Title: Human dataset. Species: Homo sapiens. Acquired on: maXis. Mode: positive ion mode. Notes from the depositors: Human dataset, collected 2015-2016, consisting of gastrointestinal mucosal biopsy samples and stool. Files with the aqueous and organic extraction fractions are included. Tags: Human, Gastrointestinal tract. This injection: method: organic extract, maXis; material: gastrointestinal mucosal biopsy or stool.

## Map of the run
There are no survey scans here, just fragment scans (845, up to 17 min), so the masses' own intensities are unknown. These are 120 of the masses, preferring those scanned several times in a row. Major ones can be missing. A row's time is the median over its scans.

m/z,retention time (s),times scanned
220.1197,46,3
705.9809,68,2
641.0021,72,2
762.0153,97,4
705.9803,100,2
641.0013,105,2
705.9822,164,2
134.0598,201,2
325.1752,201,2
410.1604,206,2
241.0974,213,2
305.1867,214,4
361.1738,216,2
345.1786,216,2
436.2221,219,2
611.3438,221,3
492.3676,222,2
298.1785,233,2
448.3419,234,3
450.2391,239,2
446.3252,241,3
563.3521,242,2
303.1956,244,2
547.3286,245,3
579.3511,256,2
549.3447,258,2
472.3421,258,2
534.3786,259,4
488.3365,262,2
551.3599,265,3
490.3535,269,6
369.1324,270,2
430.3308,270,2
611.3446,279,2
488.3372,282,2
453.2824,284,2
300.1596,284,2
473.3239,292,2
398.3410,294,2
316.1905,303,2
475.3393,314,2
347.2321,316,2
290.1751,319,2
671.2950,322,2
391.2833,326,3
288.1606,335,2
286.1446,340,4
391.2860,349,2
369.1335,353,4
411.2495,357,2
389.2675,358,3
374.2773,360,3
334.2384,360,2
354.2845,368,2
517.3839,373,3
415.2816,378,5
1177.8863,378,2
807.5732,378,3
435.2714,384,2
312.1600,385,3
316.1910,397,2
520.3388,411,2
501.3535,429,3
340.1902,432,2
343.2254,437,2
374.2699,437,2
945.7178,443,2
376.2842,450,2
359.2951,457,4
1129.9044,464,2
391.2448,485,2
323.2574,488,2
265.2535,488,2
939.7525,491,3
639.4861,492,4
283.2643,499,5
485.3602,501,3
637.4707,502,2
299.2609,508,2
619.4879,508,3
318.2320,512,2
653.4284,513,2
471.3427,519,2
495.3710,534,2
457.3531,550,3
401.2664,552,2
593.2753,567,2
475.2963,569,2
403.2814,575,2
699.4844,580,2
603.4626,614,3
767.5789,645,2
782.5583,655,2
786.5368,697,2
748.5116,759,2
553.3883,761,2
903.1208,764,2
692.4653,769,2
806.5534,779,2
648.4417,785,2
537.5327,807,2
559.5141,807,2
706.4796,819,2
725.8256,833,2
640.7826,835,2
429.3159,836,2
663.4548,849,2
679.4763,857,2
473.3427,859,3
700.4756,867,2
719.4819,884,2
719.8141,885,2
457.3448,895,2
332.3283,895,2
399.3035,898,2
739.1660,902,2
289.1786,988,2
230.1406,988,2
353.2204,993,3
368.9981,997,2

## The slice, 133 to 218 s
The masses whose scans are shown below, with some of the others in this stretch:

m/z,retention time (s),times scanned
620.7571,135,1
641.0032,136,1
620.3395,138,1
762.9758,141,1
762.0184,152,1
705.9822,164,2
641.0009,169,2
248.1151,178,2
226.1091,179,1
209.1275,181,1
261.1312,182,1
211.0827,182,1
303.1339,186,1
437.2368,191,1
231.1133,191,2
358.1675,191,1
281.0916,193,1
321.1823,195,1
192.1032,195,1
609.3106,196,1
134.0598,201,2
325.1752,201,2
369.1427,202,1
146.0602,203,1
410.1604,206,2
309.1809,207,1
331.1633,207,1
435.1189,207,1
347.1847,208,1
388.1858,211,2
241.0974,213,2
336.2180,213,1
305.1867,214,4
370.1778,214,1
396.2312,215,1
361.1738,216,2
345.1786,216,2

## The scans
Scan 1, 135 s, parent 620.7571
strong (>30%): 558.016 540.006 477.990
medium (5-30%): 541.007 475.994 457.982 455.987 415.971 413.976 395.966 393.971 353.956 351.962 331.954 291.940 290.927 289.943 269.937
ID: Reads as inorganic or metal-containing ion.

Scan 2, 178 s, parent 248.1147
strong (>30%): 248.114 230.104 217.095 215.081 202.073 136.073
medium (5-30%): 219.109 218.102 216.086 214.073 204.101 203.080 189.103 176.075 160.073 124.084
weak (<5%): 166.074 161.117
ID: Losses from the precursor: H2O to 230.104, C2H6O to 202.073.

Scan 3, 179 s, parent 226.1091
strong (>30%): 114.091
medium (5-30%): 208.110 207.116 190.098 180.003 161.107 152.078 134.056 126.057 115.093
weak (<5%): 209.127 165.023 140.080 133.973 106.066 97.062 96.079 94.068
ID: Ion formula probably C11H16NO4+. This scan alone may not settle the call.
Assigned peaks:
  96.079 C6H10N+ (C5H6O4 lost)
  106.066 C7H8N+ (C4H8O4 lost)
  114.091 C6H12NO+ (C5H4O3 lost)

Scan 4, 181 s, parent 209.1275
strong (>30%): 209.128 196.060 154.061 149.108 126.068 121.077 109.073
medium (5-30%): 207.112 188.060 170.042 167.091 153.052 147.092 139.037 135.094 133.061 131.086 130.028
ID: Losses from the precursor: C2H4O2 to 149.108. Small ions: 131.086 C10H11+.

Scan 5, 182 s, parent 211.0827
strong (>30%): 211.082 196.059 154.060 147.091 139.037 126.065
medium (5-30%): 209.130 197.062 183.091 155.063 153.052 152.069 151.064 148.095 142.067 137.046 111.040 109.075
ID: C8H11N4O3+; most likely C8H10N4O3 as [M+H]+. No structure assigned. Likely class: Imidazopyrimidines.
Assigned peaks:
  109.075 C6H9N2+ (C2H2N2O3 lost)
  126.065 C5H8N3O+ (C3H3NO2 lost)
  137.046 C5H5N4O+ (C3H6O2 lost)
  154.060 C6H8N3O2+ (C2H3NO lost)
  211.082 C8H11N4O3+ precursor
Structure candidates for C8H10N4O3 [M+H]+, most likely first:
  1,3,7-trimethyluric acid, Cn1c(=O)c2c(nc(O)n2C)n(C)c1=O (0.34)
  1,7,9-trimethyl-3H-purine-2,6,8-trione, Cn1c(=O)[nH]c2c(c1=O)n(C)c(=O)n2C (0.04)
  2-methoxy-1,7-dimethyl-9H-purine-6,8-dione, COc1nc2nc(O)n(C)c2c(=O)n1C (in silico) (0.03)
  other (0.59)

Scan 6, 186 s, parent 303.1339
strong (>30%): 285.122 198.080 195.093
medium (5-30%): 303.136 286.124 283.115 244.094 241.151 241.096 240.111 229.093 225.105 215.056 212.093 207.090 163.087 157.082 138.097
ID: Ion formula probably C16H19N2O4+.
Assigned peaks:
  163.087 C9H11N2O+ (C7H8O3 lost)
  195.093 C13H11N2+ (C3H8O4 lost)
  207.090 C14H11N2+
  241.096 C14H13N2O2+ (C2H6O2 lost)
  244.094 C14H14NO3+ (C2H5NO lost)
  285.122 C16H17N2O3+ (H2O lost)
  303.136 C16H19N2O4+ precursor

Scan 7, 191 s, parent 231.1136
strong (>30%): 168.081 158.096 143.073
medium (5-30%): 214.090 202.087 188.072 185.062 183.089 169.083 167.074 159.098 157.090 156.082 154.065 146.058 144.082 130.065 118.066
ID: C13H14N2O2, [M+H]+: Tetrahydroharman-3-carboxylic acid or an isomer (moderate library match). OC(=O)C1Cc2c([nH]c3ccccc23)C(C)N1. Compound class: Alkaloids and derivatives / Harmala alkaloids.
Assigned peaks:
  118.066 C8H8N+ (C5H7NO2 lost)
  130.065 C9H8N+ (C4H7NO2 lost)
  144.082 C10H10N+ (C3H5NO2 lost)
  154.065 C11H8N+ (C2H7NO2 lost)
  158.096 C11H12N+ (C2H3NO2 lost)
  168.081 C12H10N+ (CH5NO2 lost)
  188.072 C11H10NO2+ (C2H5N lost)

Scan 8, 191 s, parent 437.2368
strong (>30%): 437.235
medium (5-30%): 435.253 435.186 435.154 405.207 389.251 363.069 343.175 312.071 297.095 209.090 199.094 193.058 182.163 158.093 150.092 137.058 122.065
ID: Composition C18H38NaO10+; not identified further. This ion alone may not settle the call.

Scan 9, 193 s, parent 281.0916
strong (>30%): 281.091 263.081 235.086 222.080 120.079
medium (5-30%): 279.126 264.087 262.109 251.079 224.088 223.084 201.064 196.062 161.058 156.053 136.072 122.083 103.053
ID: C16H13N2O3+; most likely C16H12N2O3 as [M+H]+. No structure assigned.

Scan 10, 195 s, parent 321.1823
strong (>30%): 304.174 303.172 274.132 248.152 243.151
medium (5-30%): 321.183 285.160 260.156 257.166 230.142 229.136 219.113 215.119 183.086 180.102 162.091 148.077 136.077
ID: Losses from the precursor: H2O to 303.172, 2 H2O to 285.160, CH2O2 + H2O to 257.166. Tentative formulas, best first: C17H25N2O4+, score 0.19.

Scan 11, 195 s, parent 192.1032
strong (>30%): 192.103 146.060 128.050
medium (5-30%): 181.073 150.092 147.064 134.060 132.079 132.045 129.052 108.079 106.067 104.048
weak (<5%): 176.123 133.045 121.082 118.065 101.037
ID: Composition C11H14NO2+; not identified further.
Assigned peaks:
  101.037 C8H5+ (C3H9NO2 lost)
  104.048 C7H6N+ (C4H8O2 lost)
  106.067 C7H8N+ (C4H6O2 lost)
  118.065 C8H8N+ (C3H6O2 lost)
  128.050 C9H6N+
  132.045 C8H6NO+ (C3H8O lost)
  132.079 C9H10N+ (C2H4O2 lost)
  134.060 C8H8NO+ (C3H6O lost)
  146.060 C9H8NO+ (C2H6O lost)
  150.092 C9H12NO+ (C2H2O lost)
  192.103 C11H14NO2+ precursor

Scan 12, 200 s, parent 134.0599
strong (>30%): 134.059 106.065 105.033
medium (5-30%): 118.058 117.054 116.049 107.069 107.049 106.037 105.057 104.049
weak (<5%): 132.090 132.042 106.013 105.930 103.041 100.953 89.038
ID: C8H8NO+; most likely C8H7NO as [M+H]+. No structure assigned.
Assigned peaks:
  104.049 C7H6N+ (CH2O lost)
  105.033 C7H5O+ (CH3N lost)
  106.065 C7H8N+ (CO lost)
  107.049 C7H7O+ (HCN lost)
  116.049 C8H6N+ (H2O lost)
  134.059 C8H8NO+ precursor
Structure candidates for C8H7NO [M+H]+, most likely first:
  2-Oxindole, O=C1Cc2ccccc2N1 (0.22)
  5-hydroxyindole, Oc1ccc2[nH]ccc2c1 (0.06)
  2H-1,2-benzoxazine, C1=Cc2ccccc2ON1 (0.04)
  4-Hydroxyindole, Oc1cccc2[nH]ccc12 (0.03)
  other (0.65)

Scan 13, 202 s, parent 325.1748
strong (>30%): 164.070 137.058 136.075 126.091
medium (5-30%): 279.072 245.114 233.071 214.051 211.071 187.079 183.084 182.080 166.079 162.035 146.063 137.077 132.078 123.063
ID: Ion formula probably C16H25N2O5+. This spectrum alone may not be enough to confirm it.
Assigned peaks:
  126.091 C7H12NO+ (C9H13NO4 lost)
  136.075 C8H10NO+ (C8H15NO4 lost)
  137.058 C8H9O2+ (C8H16N2O3 lost)
  164.070 C9H10NO2+ (C7H15NO3 lost)
  182.080 C9H12NO3+ (C7H13NO2 lost)
  211.071 C9H11N2O4+ (C7H14O lost)

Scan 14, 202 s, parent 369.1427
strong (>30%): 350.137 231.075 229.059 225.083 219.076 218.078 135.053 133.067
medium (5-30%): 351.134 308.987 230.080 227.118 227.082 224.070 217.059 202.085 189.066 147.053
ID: Losses from the precursor: H2O to 351.134.

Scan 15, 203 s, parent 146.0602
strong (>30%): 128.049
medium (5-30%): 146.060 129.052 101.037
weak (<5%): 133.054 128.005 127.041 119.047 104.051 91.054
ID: Composition C9H8NO+; not identified further. This scan alone may not settle the call.
Assigned peaks:
  101.037 C8H5+ (CH3NO lost)
  128.049 C9H6N+ (H2O lost)
  146.060 C9H8NO+ precursor

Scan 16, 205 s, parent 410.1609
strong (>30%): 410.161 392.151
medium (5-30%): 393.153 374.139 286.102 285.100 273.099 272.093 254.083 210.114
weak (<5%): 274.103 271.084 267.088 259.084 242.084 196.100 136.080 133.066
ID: C23H24NO6+; most likely C23H23NO6 as [M+H]+. No structure assigned.
Assigned peaks:
  133.066 C9H9O+
  254.083 C15H12NO3+ (C8H12O3 lost)
  272.093 C15H14NO4+ (C8H10O2 lost)
  374.139 C23H20NO4+ (2 H2O lost)
  392.151 C23H22NO5+ (H2O lost)
  410.161 C23H24NO6+ precursor

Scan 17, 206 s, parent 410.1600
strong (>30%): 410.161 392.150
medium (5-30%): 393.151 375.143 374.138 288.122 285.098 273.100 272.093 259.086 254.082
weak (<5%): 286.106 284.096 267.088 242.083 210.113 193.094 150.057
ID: C23H24NO6+; most likely C23H23NO6 as [M+H]+. No structure assigned.
Assigned peaks:
  210.113 C11H16NO3+
  254.082 C15H12NO3+ (C8H12O3 lost)
  272.093 C15H14NO4+ (C8H10O2 lost)
  286.106 C16H16NO4+ (C7H8O2 lost)
  288.122 C16H18NO4+ (C7H6O2 lost)
  374.138 C23H20NO4+ (2 H2O lost)
  392.150 C23H22NO5+ (H2O lost)
  410.161 C23H24NO6+ precursor

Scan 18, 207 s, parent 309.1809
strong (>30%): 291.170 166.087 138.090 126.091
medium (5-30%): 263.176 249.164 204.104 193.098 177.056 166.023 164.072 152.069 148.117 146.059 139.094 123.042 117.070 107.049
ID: Level 4: C16H24N2O4 | [M+H]+.
Assigned peaks:
  107.049 C7H7O+
  117.070 C9H9+ (C7H16N2O4 lost)
  123.042 C7H7O2+ (C9H18N2O2 lost)
  126.091 C7H12NO+ (C9H13NO3 lost)
  138.090 C8H12NO+ (C8H13NO3 lost)
  146.059 C9H8NO+ (C7H17NO3 lost)
  152.069 C8H10NO2+ (C8H15NO2 lost)
  166.087 C9H12NO2+ (C7H13NO2 lost)
  177.056 C10H9O3+ (C6H16N2O lost)
  193.098 C10H13N2O2+ (C6H12O2 lost)
  263.176 C15H23N2O2+ (CH2O2 lost)
  291.170 C16H23N2O3+ (H2O lost)

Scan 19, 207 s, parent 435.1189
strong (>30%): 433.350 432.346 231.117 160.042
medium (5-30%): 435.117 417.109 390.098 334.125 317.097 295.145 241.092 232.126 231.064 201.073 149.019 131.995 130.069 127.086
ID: Losses from the precursor: H2O to 417.109, CH3NO to 390.098.

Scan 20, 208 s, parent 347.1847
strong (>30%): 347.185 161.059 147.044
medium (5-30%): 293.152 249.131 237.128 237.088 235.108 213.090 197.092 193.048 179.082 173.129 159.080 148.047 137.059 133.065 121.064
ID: Ion formula probably C20H27O5+.
Assigned peaks:
  121.064 C8H9O+
  133.065 C9H9O+
  137.059 C8H9O2+
  147.044 C9H7O2+
  159.080 C11H11O+ (C9H16O4 lost)
  161.059 C10H9O2+ (C10H18O3 lost)
  193.048 C10H9O4+ (C10H18O lost)
  213.090 C14H13O2+ (C6H14O3 lost)
  237.128 C17H17O+
  293.152 C20H21O2+ (3 H2O lost)
  347.185 C20H27O5+ precursor

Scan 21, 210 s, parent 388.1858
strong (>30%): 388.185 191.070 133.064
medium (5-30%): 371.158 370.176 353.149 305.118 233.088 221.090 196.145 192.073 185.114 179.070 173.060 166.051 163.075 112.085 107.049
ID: C20H26N3O5+; most likely C20H25N3O5 as [M+H]+. No structure assigned.
Assigned peaks:
  107.049 C7H7O+
  133.064 C9H9O+
  163.075 C10H11O2+
  166.051 C8H8NO3+
  173.060 C11H9O2+
  179.070 C10H11O3+
  191.070 C11H11O3+ (C9H15N3O2 lost)
  196.145 C10H18N3O+ (C10H8O4 lost)
  221.090 C11H13N2O3+ (C9H13NO2 lost)
  353.149 C20H21N2O4+ (H2O + NH3 lost)
  370.176 C20H24N3O4+ (H2O lost)
  371.158 C20H23N2O5+ (NH3 lost)
  388.185 C20H26N3O5+ precursor

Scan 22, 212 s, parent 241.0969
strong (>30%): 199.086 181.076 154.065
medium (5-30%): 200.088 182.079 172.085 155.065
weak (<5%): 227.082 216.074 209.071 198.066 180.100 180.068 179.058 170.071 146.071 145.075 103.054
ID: C14H13N2O2+; most likely C14H12N2O2 as [M+H]+. No structure assigned.
Assigned peaks:
  154.065 C11H8N+ (C3H5NO2 lost)
  181.076 C12H9N2+ (C2H4O2 lost)
  199.086 C12H11N2O+ (C2H2O lost)
  209.071 C13H9N2O+ (CH4O lost)
  227.082 C13H11N2O2+ (CH2 lost)

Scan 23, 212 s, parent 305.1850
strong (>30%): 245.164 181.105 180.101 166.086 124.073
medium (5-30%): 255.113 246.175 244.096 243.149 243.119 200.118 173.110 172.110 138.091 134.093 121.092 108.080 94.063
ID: Composition C17H25N2O3+; not identified further. This scan alone may not settle the call.
Assigned peaks:
  108.080 C7H10N+ (C10H15NO3 lost)
  138.091 C8H12NO+ (C9H13NO2 lost)
  166.086 C9H12NO2+ (C8H13NO lost)
  172.110 C12H14N+ (C5H11NO3 lost)
  180.101 C10H14NO2+ (C7H11NO lost)
  243.149 C15H19N2O+ (C2H6O2 lost)
  245.164 C15H21N2O+ (C2H4O2 lost)

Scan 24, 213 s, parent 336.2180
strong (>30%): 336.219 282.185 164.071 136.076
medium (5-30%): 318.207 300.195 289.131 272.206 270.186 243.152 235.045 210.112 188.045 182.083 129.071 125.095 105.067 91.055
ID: Ion formula probably C19H30NO4+.
Assigned peaks:
  91.055 C7H7+
  125.095 C8H13O+
  136.076 C8H10NO+
  164.071 C9H10NO2+ (C10H20O2 lost)
  182.083 C9H12NO3+ (C10H18O lost)
  210.112 C11H16NO3+ (C8H14O lost)
  270.186 C18H24NO+
  282.185 C19H24NO+ (3 H2O lost)
  300.195 C19H26NO2+ (2 H2O lost)
  318.207 C19H28NO3+ (H2O lost)
  336.219 C19H30NO4+ precursor
Structure candidates for C19H29NO4 [M+H]+, most likely first:
  2-(decanoylamino)-3-hydroxy-3-phenylpropanoic acid, CCCCCCCCCC(=O)NC(C(=O)O)C(O)c1ccccc1 (0.38)
  other (0.62)

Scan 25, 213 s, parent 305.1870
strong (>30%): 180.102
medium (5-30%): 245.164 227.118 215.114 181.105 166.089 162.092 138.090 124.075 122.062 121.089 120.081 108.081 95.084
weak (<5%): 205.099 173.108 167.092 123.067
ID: Composition C17H25N2O3+; not identified further.
Assigned peaks:
  95.084 C7H11+
  108.081 C7H10N+ (C10H15NO3 lost)
  120.081 C8H10N+ (C9H15NO3 lost)
  124.075 C7H10NO+ (C10H15NO2 lost)
  138.090 C8H12NO+ (C9H13NO2 lost)
  162.092 C10H12NO+ (C7H13NO2 lost)
  173.108 C11H13N2+ (C6H12O3 lost)
  180.102 C10H14NO2+ (C7H11NO lost)
  205.099 C11H13N2O2+ (C6H12O lost)
  227.118 C14H15N2O+
  245.164 C15H21N2O+ (C2H4O2 lost)

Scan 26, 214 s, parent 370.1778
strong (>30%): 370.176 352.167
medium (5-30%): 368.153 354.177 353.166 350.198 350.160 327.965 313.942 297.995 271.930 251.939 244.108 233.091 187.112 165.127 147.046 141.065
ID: Ion formula probably C20H24N3O4+. This ion alone may not settle the call.
Assigned peaks:
  141.065 C6H9N2O2+
  165.127 C11H17O+
  187.112 C13H15O+ (C7H9N3O3 lost)
  233.091 C12H13N2O3+ (C8H11NO lost)
  244.108 C13H14N3O2+ (C7H10O2 lost)
  352.167 C20H22N3O3+ (H2O lost)
  370.176 C20H24N3O4+ precursor

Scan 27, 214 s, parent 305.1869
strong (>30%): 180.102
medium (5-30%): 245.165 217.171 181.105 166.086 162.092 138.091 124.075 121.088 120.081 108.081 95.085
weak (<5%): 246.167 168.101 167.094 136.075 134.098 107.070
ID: Composition C17H25N2O3+; not identified further.
Assigned peaks:
  95.085 C7H11+
  108.081 C7H10N+ (C10H15NO3 lost)
  120.081 C8H10N+ (C9H15NO3 lost)
  124.075 C7H10NO+ (C10H15NO2 lost)
  138.091 C8H12NO+ (C9H13NO2 lost)
  162.092 C10H12NO+ (C7H13NO2 lost)
  166.086 C9H12NO2+ (C8H13NO lost)
  168.101 C9H14NO2+ (C8H11NO lost)
  180.102 C10H14NO2+ (C7H11NO lost)
  217.171 C14H21N2+ (C3H4O3 lost)
  245.165 C15H21N2O+ (C2H4O2 lost)

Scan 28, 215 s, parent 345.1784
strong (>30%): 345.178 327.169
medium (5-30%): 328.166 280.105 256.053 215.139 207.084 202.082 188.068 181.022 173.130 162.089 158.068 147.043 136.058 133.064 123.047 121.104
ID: Losses from the precursor: H2O to 327.169.

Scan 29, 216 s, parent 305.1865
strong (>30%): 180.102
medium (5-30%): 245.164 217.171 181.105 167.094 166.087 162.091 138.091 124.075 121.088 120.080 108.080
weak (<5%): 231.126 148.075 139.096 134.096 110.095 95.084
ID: Composition C17H25N2O3+; not identified further.
Assigned peaks:
  108.080 C7H10N+ (C10H15NO3 lost)
  110.095 C7H12N+ (C10H13NO3 lost)
  120.080 C8H10N+ (C9H15NO3 lost)
  124.075 C7H10NO+ (C10H15NO2 lost)
  138.091 C8H12NO+ (C9H13NO2 lost)
  162.091 C10H12NO+ (C7H13NO2 lost)
  166.087 C9H12NO2+ (C8H13NO lost)
  180.102 C10H14NO2+ (C7H11NO lost)
  217.171 C14H21N2+ (C3H4O3 lost)
  245.164 C15H21N2O+ (C2H4O2 lost)

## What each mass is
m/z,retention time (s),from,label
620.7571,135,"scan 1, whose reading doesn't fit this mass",not assigned
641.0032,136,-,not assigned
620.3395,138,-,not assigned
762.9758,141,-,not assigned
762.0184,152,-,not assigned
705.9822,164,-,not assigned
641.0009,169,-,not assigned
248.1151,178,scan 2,not assigned
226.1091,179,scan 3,tentatively C11H16NO4+
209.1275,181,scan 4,not assigned
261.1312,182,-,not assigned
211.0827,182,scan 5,probably C8H10N4O3 [M+H]+
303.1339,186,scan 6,tentatively C16H19N2O4+
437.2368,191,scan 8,probably C18H38NaO10+
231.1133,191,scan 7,"tentatively Tetrahydroharman-3-carboxylic acid or an isomer, C13H14N2O2 [M+H]+"
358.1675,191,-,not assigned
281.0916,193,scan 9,probably C16H12N2O3 [M+H]+
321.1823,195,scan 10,not assigned
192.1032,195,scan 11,C11H14NO2+
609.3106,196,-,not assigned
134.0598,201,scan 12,probably C8H7NO [M+H]+
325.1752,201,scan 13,tentatively C16H25N2O5+
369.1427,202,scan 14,not assigned
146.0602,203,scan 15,probably C9H8NO+
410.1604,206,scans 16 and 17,probably C23H23NO6 [M+H]+
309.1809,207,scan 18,probably C16H24N2O4 [M+H]+
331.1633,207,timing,probably [M+Na]+ of the molecule that gives 309.1809 (C16H24N2O4)
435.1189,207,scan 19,not assigned
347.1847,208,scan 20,tentatively C20H27O5+
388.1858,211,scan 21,probably C20H25N3O5 [M+H]+
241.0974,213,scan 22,probably C14H12N2O2 [M+H]+
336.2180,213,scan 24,tentatively C19H30NO4+
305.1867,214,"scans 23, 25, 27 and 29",probably C17H25N2O3+
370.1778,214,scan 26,tentatively C20H24N3O4+
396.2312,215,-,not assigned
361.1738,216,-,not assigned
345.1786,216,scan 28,not assigned

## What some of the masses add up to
- At 207 s, 2 masses probably come from one molecule, C16H24N2O4: 309.1809 [M+H]+ and 331.1633 [M+Na]+.